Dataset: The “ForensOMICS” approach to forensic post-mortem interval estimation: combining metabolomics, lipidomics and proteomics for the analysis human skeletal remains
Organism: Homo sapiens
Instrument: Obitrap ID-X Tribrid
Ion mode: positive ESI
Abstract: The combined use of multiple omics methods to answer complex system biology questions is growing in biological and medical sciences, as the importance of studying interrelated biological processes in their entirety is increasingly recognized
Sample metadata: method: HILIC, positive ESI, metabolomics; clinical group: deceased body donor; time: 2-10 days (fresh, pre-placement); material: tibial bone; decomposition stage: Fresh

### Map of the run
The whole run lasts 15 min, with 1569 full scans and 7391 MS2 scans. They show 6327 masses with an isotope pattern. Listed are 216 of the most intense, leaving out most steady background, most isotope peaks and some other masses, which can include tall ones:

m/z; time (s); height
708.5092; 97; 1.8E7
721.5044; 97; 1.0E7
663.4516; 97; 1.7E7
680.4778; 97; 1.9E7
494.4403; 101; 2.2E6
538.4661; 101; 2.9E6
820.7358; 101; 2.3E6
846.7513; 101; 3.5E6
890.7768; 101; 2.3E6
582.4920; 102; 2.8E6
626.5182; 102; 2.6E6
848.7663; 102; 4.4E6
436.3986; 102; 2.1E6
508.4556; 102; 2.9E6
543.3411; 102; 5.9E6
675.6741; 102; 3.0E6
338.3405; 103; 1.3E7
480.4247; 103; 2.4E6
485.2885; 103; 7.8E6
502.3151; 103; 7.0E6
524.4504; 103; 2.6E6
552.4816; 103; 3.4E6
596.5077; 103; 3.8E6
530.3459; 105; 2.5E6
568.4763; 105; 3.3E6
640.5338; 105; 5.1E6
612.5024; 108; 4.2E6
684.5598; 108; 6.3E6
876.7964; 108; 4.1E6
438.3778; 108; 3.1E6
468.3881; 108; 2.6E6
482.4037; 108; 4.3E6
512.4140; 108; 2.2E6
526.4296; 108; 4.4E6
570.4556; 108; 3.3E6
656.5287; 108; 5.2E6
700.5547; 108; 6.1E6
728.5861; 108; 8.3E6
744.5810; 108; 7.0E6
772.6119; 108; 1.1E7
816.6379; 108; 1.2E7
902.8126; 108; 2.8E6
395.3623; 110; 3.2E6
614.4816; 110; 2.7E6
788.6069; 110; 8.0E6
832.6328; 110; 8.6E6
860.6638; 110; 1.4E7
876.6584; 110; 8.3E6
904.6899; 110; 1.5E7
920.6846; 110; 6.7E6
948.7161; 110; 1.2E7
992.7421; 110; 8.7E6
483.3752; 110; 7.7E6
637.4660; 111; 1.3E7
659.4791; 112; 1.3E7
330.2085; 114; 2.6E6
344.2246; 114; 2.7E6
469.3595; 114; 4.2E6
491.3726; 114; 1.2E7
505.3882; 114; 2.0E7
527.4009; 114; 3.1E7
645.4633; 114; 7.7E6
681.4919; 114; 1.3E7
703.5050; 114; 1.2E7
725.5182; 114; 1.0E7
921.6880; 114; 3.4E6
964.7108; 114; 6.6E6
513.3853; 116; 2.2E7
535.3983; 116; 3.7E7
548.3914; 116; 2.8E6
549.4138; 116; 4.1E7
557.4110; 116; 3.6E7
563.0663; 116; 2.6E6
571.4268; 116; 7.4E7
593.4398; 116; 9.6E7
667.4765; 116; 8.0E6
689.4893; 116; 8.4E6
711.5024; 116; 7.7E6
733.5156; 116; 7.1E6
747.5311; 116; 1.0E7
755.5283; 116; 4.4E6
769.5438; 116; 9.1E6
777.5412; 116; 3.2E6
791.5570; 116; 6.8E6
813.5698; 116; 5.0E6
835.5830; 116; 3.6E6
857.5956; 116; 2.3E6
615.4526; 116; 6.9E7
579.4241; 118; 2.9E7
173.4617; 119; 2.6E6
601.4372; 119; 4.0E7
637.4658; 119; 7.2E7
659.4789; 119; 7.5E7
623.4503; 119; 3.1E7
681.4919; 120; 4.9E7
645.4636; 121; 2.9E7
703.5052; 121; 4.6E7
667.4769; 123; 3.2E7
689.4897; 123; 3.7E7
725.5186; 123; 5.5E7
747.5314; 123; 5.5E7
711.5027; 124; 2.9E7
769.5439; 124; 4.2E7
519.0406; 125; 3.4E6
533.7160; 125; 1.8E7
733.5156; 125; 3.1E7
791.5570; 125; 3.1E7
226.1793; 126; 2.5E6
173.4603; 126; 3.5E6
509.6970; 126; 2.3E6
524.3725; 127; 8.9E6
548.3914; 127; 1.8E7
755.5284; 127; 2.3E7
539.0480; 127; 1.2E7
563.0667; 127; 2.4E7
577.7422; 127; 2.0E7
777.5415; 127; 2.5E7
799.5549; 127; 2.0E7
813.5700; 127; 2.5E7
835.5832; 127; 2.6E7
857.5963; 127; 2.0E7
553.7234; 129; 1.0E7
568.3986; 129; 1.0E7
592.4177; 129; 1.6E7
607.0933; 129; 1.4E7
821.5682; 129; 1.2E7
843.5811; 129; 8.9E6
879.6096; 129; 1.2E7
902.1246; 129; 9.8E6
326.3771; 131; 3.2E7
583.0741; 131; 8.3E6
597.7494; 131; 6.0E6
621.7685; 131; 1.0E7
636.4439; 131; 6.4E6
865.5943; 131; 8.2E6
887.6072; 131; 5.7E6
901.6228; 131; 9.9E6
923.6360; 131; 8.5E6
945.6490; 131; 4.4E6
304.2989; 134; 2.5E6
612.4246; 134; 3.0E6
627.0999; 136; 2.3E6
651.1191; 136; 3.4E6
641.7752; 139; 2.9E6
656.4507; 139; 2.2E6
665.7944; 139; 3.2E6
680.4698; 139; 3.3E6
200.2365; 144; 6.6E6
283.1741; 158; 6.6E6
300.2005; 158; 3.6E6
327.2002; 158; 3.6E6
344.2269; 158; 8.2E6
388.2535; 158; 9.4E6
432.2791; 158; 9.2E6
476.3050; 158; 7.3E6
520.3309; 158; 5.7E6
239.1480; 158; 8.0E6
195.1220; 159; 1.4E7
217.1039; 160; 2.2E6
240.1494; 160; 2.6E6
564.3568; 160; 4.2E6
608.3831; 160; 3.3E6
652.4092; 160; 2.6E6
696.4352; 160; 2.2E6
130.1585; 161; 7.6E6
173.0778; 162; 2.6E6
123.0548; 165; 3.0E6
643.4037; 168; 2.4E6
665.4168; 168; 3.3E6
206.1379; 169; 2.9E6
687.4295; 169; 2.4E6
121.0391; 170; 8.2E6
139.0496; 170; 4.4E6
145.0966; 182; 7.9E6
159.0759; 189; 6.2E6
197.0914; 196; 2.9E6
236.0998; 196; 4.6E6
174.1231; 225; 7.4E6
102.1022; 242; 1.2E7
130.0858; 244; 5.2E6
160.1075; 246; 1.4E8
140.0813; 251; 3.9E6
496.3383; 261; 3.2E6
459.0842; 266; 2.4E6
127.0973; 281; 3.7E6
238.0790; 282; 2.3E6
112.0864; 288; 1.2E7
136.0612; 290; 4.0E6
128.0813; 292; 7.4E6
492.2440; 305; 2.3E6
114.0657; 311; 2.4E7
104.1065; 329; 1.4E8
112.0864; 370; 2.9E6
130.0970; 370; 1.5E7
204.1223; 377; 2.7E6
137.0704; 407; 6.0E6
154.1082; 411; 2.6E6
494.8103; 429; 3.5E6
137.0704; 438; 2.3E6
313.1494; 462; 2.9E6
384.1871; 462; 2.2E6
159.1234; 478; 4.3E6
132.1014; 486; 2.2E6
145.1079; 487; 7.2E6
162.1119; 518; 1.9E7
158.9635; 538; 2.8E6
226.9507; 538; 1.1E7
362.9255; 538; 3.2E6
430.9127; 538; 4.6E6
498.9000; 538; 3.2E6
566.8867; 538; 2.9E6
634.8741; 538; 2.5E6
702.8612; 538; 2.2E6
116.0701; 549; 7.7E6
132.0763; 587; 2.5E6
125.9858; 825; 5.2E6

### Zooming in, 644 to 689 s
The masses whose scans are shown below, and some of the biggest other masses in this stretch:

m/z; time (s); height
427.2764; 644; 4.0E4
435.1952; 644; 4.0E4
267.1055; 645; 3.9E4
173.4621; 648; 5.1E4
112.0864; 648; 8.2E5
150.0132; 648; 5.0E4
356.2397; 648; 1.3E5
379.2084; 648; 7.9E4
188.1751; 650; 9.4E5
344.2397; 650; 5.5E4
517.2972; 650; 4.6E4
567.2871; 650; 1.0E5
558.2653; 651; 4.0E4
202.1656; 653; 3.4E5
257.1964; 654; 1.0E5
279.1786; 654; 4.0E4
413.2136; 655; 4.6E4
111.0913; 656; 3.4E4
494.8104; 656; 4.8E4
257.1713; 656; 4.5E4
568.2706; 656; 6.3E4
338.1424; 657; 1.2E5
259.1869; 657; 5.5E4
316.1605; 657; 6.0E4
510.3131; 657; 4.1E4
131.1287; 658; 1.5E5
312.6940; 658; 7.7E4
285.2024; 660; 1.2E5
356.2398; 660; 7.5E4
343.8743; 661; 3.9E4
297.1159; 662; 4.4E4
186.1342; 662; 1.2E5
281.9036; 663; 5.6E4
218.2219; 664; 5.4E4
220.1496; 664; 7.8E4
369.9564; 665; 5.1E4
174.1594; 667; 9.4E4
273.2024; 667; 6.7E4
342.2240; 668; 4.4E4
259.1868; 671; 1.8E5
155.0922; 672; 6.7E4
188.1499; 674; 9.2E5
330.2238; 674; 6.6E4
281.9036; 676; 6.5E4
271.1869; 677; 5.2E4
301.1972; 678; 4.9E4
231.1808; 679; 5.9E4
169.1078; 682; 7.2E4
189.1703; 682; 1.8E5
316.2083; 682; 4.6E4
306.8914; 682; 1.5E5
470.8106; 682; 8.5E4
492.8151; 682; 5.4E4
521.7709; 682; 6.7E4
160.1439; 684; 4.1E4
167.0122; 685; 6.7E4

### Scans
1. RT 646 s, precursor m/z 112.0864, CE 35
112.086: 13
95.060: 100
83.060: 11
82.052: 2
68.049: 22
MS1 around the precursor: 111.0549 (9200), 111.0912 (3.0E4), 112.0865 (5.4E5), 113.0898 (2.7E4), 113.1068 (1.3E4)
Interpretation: C5H9N3, seen as [M+H]+. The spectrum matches Histamine, c1(CCN)c[nH]cn1 (MSI level 2). Class: Organic nitrogen compounds > Organonitrogen compounds.
Peak assignments: 68.049 C4H6N+ loss of CH4N2; 83.060 C4H7N2+ loss of CH3N; 95.060 C5H7N2+ loss of NH3; 112.086 C5H10N3+ (precursor)

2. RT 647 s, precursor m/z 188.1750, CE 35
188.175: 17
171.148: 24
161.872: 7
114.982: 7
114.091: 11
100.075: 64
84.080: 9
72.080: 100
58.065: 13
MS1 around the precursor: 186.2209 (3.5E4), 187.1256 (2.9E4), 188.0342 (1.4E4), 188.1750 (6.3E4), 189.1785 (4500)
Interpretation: Level 2: N1-Acetylspermidine | C9H21N3O | [M+H]+ | N(CCCCN)CCCNC(C)=O.
Peak assignments: 58.065 C3H8N+ loss of C6H14N2O; 72.080 C4H10N+ loss of C5H12N2O; 84.080 C5H10N+ loss of C4H12N2O; 100.075 C5H10NO+ loss of C4H12N2; 114.091 C6H12NO+ loss of C3H10N2; 171.148 C9H19N2O+ loss of NH3; 188.175 C9H22N3O+ (precursor)

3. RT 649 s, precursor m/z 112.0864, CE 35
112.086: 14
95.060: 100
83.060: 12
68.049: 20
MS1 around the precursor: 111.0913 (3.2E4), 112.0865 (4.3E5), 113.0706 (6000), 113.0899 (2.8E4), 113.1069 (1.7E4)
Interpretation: C5H9N3, seen as [M+H]+. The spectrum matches Histamine, NCCc1c[nH]cn1 (MSI level 2). Belongs to Organonitrogen compounds.
Peak assignments: 68.049 C4H6N+ loss of CH4N2; 83.060 C4H7N2+ loss of CH3N; 95.060 C5H7N2+ loss of NH3; 112.086 C5H10N3+ (precursor)

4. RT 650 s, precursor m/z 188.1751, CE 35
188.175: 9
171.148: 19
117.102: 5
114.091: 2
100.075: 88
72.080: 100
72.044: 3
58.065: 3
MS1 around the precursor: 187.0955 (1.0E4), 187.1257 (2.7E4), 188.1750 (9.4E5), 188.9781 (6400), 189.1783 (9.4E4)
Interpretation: [M+H]+ of N1-Acetylspermidine (C9H21N3O); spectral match. CC(=O)NCCCNCCCCN.
Peak assignments: 58.065 C3H8N+ loss of C6H14N2O; 72.044 C3H6NO+ loss of C6H16N2; 72.080 C4H10N+ loss of C5H12N2O; 100.075 C5H10NO+ loss of C4H12N2; 114.091 C6H12NO+ loss of C3H10N2; 117.102 C5H13N2O+ loss of C4H9N; 171.148 C9H19N2O+ loss of NH3; 188.175 C9H22N3O+ (precursor)

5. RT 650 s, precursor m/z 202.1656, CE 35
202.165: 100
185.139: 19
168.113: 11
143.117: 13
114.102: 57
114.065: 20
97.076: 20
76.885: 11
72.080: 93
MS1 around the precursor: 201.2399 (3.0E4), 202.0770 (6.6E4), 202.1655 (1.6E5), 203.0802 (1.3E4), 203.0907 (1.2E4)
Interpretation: C8H20N5O+; most likely C8H19N5O as [M+H]+. No structure assigned. (p = 0.96). Class: Carboxylic acids and derivatives.
Structure candidates for C8H19N5O [M+H]+, most likely first: N=C(N)NCCCCNC(=O)CCN (in silico): 0.06; 2-amino-N-[4-(diaminomethylideneamino)butyl]propanamide, CC(N)C(=O)NCCCCN=C(N)N (in silico): 0.04; CNCC(=O)NCCCCNC(=N)N (in silico): 0.04; something else: 0.86
Peak assignments: 72.080 C4H10N+ loss of C4H10N4O; 97.076 C5H9N2+ loss of C3H11N3O; 114.065 C4H8N3O+ loss of C4H12N2; 114.102 C5H12N3+ loss of C3H8N2O; 143.117 C7H15N2O+ loss of CH5N3; 185.139 C8H17N4O+ loss of NH3; 202.165 C8H20N5O+ (precursor)

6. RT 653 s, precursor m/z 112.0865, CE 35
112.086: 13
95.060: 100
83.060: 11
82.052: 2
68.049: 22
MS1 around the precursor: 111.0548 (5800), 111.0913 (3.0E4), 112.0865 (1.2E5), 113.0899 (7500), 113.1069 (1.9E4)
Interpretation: Putatively Histamine (C5H9N3, [M+H]+): NCCc1c[nH]cn1. Belongs to Organic nitrogen compounds > Organonitrogen compounds.
Peak assignments: 68.049 C4H6N+ loss of CH4N2; 83.060 C4H7N2+ loss of CH3N; 95.060 C5H7N2+ loss of NH3; 112.086 C5H10N3+ (precursor)

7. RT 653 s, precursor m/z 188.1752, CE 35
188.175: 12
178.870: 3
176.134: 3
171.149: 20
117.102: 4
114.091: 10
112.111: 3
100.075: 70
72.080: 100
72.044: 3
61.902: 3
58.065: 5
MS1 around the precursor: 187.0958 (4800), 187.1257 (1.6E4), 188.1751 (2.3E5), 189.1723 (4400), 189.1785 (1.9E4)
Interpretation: [M+H]+ of N1-Acetylspermidine (C9H21N3O); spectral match. CC(=O)NCCCNCCCCN. Belongs to Organic acids and derivatives / Carboximidic acids and derivatives.
Peak assignments: 58.065 C3H8N+ loss of C6H14N2O; 72.044 C3H6NO+ loss of C6H16N2; 72.080 C4H10N+ loss of C5H12N2O; 100.075 C5H10NO+ loss of C4H12N2; 112.111 C7H14N+ loss of C2H8N2O; 114.091 C6H12NO+ loss of C3H10N2; 117.102 C5H13N2O+ loss of C4H9N; 171.149 C9H19N2O+ loss of NH3; 188.175 C9H22N3O+ (precursor)

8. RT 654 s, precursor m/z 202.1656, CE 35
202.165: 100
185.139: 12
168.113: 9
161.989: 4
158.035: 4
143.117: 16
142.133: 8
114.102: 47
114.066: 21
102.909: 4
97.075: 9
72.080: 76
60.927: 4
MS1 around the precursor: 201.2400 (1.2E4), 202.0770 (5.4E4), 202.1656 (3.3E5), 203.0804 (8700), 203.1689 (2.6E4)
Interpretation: C8H20N5O+; most likely C8H19N5O as [M+H]+. No structure assigned. (p = 0.96). Class: Carboxylic acids and derivatives.
Structure candidates for C8H19N5O [M+H]+, most likely first: N=C(N)NCCCCNC(=O)CCN (in silico): 0.06; 2-amino-N-[4-(diaminomethylideneamino)butyl]propanamide, CC(N)C(=O)NCCCCN=C(N)N (in silico): 0.04; CNCC(=O)NCCCCNC(=N)N (in silico): 0.04; something else: 0.86
Peak assignments: 72.080 C4H10N+ loss of C4H10N4O; 97.075 C5H9N2+ loss of C3H11N3O; 114.066 C4H8N3O+ loss of C4H12N2; 114.102 C5H12N3+ loss of C3H8N2O; 142.133 C7H16N3+ loss of CH4N2O; 143.117 C7H15N2O+ loss of CH5N3; 185.139 C8H17N4O+ loss of NH3; 202.165 C8H20N5O+ (precursor)

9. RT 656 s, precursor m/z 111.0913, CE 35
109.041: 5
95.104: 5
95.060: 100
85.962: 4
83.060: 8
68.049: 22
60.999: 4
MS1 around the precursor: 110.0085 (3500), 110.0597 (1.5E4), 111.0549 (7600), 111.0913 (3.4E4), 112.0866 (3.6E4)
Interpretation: Composition C6H11N2+; not identified further. (p = 1.00).
Peak assignments: 68.049 C4H6N+ loss of C2H5N; 83.060 C4H7N2+ loss of C2H4; 95.060 C5H7N2+ loss of CH4

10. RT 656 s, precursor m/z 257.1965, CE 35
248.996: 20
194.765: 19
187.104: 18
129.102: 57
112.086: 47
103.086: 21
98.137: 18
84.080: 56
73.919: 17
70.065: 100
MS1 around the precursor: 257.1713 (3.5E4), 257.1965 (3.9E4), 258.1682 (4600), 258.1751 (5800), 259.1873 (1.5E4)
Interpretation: Composition C12H25N4O2+; not identified further. (p = 1.00). Class: Carboxylic acids and derivatives.
Peak assignments: 70.065 C4H8N+ loss of C8H17N3O2; 84.080 C5H10N+ loss of C7H15N3O2; 103.086 C4H11N2O+ loss of C8H14N2O; 112.086 C5H10N3+ loss of C7H15NO2; 129.102 C6H13N2O+ loss of C6H12N2O

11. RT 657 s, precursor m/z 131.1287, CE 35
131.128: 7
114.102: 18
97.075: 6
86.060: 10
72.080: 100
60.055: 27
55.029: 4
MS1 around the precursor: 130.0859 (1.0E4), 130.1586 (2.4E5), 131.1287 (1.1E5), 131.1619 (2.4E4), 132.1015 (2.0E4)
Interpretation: C5H14N4, seen as [M+H]+; assigned to Agmatine, N=C(N)NCCCCN. (p = 0.95).
Structure candidates for C5H14N4 [M+H]+, most likely first: Agmatine, N=C(N)NCCCCN: 0.95; something else: 0.05
Peak assignments: 72.080 C4H10N+ loss of CH5N3; 114.102 C5H12N3+ loss of NH3; 131.128 C5H15N4+ (precursor)

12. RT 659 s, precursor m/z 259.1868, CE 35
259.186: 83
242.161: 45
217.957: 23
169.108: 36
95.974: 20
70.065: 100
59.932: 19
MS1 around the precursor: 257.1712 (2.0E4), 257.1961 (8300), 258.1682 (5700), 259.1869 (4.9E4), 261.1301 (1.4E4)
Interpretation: C10H23N6O2+; most likely C10H22N6O2 as [M+H]+. No structure assigned. (p = 0.94). Class: Carboxylic acids and derivatives.
Structure candidates for C10H22N6O2 [M+H]+, most likely first: CCNC(=O)CNC(=O)C(N)CCCN=C(N)N (in silico): 0.10; something else: 0.90
Peak assignments: 70.065 C4H8N+ loss of C6H15N5O2; 169.108 C7H13N4O+ loss of C3H10N2O; 242.161 C10H20N5O2+ loss of NH3; 259.186 C10H23N6O2+ (precursor)

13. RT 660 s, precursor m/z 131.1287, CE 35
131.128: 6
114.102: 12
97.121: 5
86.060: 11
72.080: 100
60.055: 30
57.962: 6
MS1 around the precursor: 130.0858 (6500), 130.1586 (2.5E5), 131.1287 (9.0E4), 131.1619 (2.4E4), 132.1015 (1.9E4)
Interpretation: C5H14N4, seen as [M+H]+; assigned to Agmatine, N=C(N)NCCCCN. (p = 0.93). Class: Organonitrogen compounds.
Structure candidates for C5H14N4 [M+H]+, most likely first: Agmatine, N=C(N)NCCCCN: 0.93; something else: 0.07
Peak assignments: 72.080 C4H10N+ loss of CH5N3; 114.102 C5H12N3+ loss of NH3; 131.128 C5H15N4+ (precursor)

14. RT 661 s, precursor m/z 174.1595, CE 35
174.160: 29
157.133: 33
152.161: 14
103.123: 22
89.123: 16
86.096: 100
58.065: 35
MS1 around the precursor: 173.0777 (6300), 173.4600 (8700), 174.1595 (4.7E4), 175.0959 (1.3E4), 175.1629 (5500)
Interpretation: C8H20N3O+; most likely C8H19N3O as [M+H]+. No structure assigned. (p = 0.75).
Peak assignments: 58.065 C3H8N+ loss of C5H12N2O; 86.096 C5H12N+ loss of C3H8N2O; 103.123 C5H15N2+ loss of C3H5NO; 157.133 C8H17N2O+ loss of NH3; 174.160 C8H20N3O+ (precursor)

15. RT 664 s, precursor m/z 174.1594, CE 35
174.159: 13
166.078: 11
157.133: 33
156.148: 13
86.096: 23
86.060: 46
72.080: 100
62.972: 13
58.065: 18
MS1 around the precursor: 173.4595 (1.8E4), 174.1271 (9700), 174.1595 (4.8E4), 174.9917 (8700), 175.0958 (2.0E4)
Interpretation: C8H20N3O+; most likely C8H19N3O as [M+H]+. No structure assigned. (p = 0.93).
Structure candidates for C8H19N3O [M+H]+, most likely first: N-[3-(4-aminobutylamino)propyl]formamide, NCCCCNCCCNC=O (in silico): 0.09; NCCCCN(C=O)CCCN (in silico): 0.06; NCCCNCCCCNC=O (in silico): 0.03; something else: 0.82
Peak assignments: 58.065 C3H8N+ loss of C5H12N2O; 72.080 C4H10N+ loss of C4H10N2O; 86.060 C4H8NO+ loss of C4H12N2; 86.096 C5H12N+ loss of C3H8N2O; 156.148 C8H18N3+ loss of H2O; 157.133 C8H17N2O+ loss of NH3; 174.159 C8H20N3O+ (precursor)

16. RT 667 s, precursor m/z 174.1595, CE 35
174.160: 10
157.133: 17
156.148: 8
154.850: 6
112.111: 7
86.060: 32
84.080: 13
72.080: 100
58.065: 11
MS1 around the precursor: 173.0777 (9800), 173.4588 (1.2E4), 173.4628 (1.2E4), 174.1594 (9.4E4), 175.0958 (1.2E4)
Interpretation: C8H20N3O+; most likely C8H19N3O as [M+H]+. No structure assigned. (p = 0.95). Class: Carboxylic acids and derivatives.
Structure candidates for C8H19N3O [M+H]+, most likely first: N-[3-(4-aminobutylamino)propyl]formamide, NCCCCNCCCNC=O (in silico): 0.09; NCCCCN(C=O)CCCN (in silico): 0.06; NCCCNCCCCNC=O (in silico): 0.03; something else: 0.82
Peak assignments: 58.065 C3H8N+ loss of C5H12N2O; 72.080 C4H10N+ loss of C4H10N2O; 84.080 C5H10N+ loss of C3H10N2O; 86.060 C4H8NO+ loss of C4H12N2; 112.111 C7H14N+ loss of CH6N2O; 156.148 C8H18N3+ loss of H2O; 157.133 C8H17N2O+ loss of NH3; 174.160 C8H20N3O+ (precursor)

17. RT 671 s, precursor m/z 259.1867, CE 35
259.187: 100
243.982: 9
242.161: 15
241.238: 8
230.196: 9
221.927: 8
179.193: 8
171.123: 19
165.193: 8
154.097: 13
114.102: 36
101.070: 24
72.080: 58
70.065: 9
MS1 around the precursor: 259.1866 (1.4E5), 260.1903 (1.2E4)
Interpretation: C10H23N6O2+; most likely C10H22N6O2 as [M+H]+. No structure assigned. (p = 0.95). Class: Carboxylic acids and derivatives.
Structure candidates for C10H22N6O2 [M+H]+, most likely first: CC(N)C(=O)NCC(=O)NCCCCN=C(N)N (in silico): 0.19; something else: 0.81
Peak assignments: 70.065 C4H8N+ loss of C6H15N5O2; 72.080 C4H10N+ loss of C6H13N5O2; 101.070 C4H9N2O+ loss of C6H14N4O; 114.102 C5H12N3+ loss of C5H11N3O2; 154.097 C7H12N3O+ loss of C3H11N3O; 171.123 C7H15N4O+ loss of C3H8N2O; 242.161 C10H20N5O2+ loss of NH3; 259.187 C10H23N6O2+ (precursor)

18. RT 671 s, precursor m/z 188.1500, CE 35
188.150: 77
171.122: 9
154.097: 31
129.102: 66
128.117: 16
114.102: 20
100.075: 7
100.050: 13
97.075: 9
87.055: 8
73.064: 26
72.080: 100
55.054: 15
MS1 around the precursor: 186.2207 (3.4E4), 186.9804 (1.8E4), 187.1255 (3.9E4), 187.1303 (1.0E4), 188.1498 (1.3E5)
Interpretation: C7H18N5O+; most likely C7H17N5O as [M+H]+. No structure assigned. (p = 0.96). Class: Carboxylic acids and derivatives.
Structure candidates for C7H17N5O [M+H]+, most likely first: N=C(N)NCCCCNC(=O)CN (in silico): 0.12; N=C(N)NCC(=O)NCCCCN (in silico): 0.10; something else: 0.78
Peak assignments: 55.054 C4H7+ loss of C3H11N5O; 72.080 C4H10N+ loss of C3H8N4O; 73.064 C4H9O+ loss of C3H9N5; 87.055 C3H7N2O+ loss of C4H11N3; 97.075 C5H9N2+ loss of C2H9N3O; 100.050 C3H6N3O+ loss of C4H12N2; 100.075 C5H10NO+ loss of C2H8N4; 114.102 C5H12N3+ loss of C2H6N2O; 128.117 C6H14N3+ loss of CH4N2O; 129.102 C6H13N2O+ loss of CH5N3; 171.122 C7H15N4O+ loss of NH3; 188.150 C7H18N5O+ (precursor)

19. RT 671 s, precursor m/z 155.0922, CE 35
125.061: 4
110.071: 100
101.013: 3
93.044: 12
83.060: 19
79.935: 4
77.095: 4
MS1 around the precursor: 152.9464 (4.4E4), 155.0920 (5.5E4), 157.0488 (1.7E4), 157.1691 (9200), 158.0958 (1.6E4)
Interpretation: C6H11N4O+; most likely C6H10N4O as [M+H]+. No structure assigned. (p = 1.00). Class: Carboxylic acids and derivatives.
Structure candidates for C6H10N4O [M+H]+, most likely first: 2-amino-3-(1H-imidazol-5-yl)propanimidic acid, N=C(O)C(N)Cc1cnc[nH]1: 0.45; something else: 0.55
Peak assignments: 83.060 C4H7N2+ loss of C2H4N2O; 93.044 C5H5N2+ loss of CH6N2O; 110.071 C5H8N3+ loss of CH3NO

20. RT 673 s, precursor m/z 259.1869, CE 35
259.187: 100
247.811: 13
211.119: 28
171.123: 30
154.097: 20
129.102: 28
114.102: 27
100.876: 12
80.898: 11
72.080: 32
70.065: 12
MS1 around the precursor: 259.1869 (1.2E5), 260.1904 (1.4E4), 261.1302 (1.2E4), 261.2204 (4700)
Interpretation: C10H23N6O2+; most likely C10H22N6O2 as [M+H]+. No structure assigned. (p = 0.95). Class: Carboxylic acids and derivatives.
Peak assignments: 70.065 C4H8N+ loss of C6H15N5O2; 72.080 C4H10N+ loss of C6H13N5O2; 114.102 C5H12N3+ loss of C5H11N3O2; 129.102 C6H13N2O+ loss of C4H10N4O; 154.097 C7H12N3O+ loss of C3H11N3O; 171.123 C7H15N4O+ loss of C3H8N2O; 259.187 C10H23N6O2+ (precursor)

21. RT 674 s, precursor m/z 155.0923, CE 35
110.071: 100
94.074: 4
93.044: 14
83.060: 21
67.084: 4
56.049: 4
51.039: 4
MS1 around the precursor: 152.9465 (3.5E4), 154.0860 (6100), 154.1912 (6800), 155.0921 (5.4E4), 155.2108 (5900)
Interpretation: C6H11N4O+; most likely C6H10N4O as [M+H]+. No structure assigned. (p = 0.99). Class: Carboxylic acids and derivatives.
Structure candidates for C6H10N4O [M+H]+, most likely first: 2-amino-3-(1H-imidazol-5-yl)propanimidic acid, N=C(O)C(N)Cc1cnc[nH]1: 0.45; something else: 0.55
Peak assignments: 56.049 C3H6N+ loss of C3H5N3O; 83.060 C4H7N2+ loss of C2H4N2O; 93.044 C5H5N2+ loss of CH6N2O; 110.071 C5H8N3+ loss of CH3NO

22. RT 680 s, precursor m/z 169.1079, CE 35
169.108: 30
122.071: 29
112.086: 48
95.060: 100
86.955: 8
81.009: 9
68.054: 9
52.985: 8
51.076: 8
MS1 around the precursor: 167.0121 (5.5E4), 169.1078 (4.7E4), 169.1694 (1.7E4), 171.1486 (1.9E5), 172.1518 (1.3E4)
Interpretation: C7H13N4O+; most likely C7H12N4O as [M+H]+. No structure assigned. (p = 0.97).
Structure candidates for C7H12N4O [M+H]+, most likely first: 2-amino-N-[2-(1H-imidazol-5-yl)ethyl]acetamide, NCC(=O)NCCc1cnc[nH]1: 0.46; something else: 0.54
Peak assignments: 81.009 C3HN2O+ loss of C4H12N2; 95.060 C5H7N2+ loss of C2H6N2O; 112.086 C5H10N3+ loss of C2H3NO; 122.071 C6H8N3+ loss of CH5NO; 169.108 C7H13N4O+ (precursor)

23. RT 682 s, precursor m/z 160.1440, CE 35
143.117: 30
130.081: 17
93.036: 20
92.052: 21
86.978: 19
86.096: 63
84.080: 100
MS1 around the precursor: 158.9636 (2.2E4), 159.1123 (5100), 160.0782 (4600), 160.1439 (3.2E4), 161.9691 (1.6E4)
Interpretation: Composition C7H18N3O+; not identified further. (p = 1.00).
Peak assignments: 84.080 C5H10N+ loss of C2H8N2O; 86.096 C5H12N+ loss of C2H6N2O; 143.117 C7H15N2O+ loss of NH3

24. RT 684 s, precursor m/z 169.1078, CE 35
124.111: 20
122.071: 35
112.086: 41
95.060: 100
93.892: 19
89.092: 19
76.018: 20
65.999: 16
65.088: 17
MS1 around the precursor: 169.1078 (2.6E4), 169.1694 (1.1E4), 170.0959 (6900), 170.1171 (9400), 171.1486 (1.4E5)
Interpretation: C7H13N4O+; most likely C7H12N4O as [M+H]+. No structure assigned. (p = 0.95). Class: Carboxylic acids and derivatives.
Structure candidates for C7H12N4O [M+H]+, most likely first: 2-amino-N-[2-(1H-imidazol-5-yl)ethyl]acetamide, NCC(=O)NCCc1cnc[nH]1: 0.46; something else: 0.54
Peak assignments: 95.060 C5H7N2+ loss of C2H6N2O; 112.086 C5H10N3+ loss of C2H3NO; 122.071 C6H8N3+ loss of CH5NO

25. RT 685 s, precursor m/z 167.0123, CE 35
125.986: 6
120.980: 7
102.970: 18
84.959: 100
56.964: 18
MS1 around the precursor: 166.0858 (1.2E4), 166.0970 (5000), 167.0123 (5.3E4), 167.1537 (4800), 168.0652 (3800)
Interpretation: Reads as inorganic or metal-containing ion. (p = 0.80)

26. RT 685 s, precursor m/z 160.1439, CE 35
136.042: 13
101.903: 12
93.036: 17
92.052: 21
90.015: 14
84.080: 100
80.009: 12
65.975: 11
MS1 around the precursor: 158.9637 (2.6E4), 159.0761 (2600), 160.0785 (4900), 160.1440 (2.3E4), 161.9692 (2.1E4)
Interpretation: Composition C7H18N3O+; not identified further. This scan alone may not settle the call. Some main peaks are unassigned, so the spectrum may be mixed.

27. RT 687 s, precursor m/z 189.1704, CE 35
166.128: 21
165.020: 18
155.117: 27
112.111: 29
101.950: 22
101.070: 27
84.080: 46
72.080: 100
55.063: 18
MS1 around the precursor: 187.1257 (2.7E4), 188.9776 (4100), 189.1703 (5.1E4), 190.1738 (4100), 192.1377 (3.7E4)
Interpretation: C8H21N4O+; most likely C8H20N4O as [M+H]+. No structure assigned. (p = 0.97). Class: Carboximidic acids and derivatives.
Structure candidates for C8H20N4O [M+H]+, most likely first: 3-(4-aminobutylamino)propylurea, NCCCCNCCCNC(N)=O: 0.35; 4-(3-aminopropylamino)butylurea, NCCCNCCCCNC(N)=O (in silico): 0.06; something else: 0.59
Peak assignments: 72.080 C4H10N+ loss of C4H11N3O; 84.080 C5H10N+ loss of C3H11N3O; 101.070 C4H9N2O+ loss of C4H12N2; 112.111 C7H14N+ loss of CH7N3O

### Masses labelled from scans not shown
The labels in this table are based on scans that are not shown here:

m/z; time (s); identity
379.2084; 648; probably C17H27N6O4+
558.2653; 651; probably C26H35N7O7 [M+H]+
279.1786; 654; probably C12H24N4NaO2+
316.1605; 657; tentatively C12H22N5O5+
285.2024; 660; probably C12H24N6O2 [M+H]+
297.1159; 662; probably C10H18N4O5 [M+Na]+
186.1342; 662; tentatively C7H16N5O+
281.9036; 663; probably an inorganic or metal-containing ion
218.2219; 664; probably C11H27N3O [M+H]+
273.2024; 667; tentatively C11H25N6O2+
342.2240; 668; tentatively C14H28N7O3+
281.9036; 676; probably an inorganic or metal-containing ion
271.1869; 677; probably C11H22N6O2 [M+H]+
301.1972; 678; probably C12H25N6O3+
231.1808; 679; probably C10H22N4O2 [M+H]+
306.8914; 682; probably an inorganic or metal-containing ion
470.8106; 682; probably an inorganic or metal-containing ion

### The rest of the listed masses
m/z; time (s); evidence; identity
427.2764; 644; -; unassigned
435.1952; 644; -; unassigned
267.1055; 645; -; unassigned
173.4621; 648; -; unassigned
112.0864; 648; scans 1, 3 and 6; putatively Histamine, C5H9N3 [M+H]+
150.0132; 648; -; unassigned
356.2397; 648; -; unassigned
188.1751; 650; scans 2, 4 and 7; putatively N1-Acetylspermidine, C9H21N3O [M+H]+
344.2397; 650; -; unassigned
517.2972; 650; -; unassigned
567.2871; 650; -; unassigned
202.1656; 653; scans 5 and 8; probably C8H19N5O [M+H]+
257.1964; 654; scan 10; C12H25N4O2+
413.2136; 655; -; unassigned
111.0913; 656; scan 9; C6H11N2+
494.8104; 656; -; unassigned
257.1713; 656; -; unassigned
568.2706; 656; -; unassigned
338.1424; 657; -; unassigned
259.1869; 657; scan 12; probably C10H22N6O2 [M+H]+
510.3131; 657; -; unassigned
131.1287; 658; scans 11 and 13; Agmatine, C5H14N4 [M+H]+
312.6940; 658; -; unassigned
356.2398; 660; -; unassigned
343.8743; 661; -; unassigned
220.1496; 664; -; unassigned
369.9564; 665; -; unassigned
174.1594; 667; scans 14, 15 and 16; probably C8H19N3O [M+H]+
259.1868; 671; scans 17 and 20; probably C10H22N6O2 [M+H]+
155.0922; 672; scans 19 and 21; probably C6H10N4O [M+H]+
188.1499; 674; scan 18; probably C7H17N5O [M+H]+
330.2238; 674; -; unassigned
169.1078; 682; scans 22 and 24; probably C7H12N4O [M+H]+
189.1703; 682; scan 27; probably C8H20N4O [M+H]+
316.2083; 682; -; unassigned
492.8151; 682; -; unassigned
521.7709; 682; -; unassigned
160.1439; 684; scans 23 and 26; C7H18N3O+
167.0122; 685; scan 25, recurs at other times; probably an inorganic or metal-containing ion (perhaps background, or a peak's tail)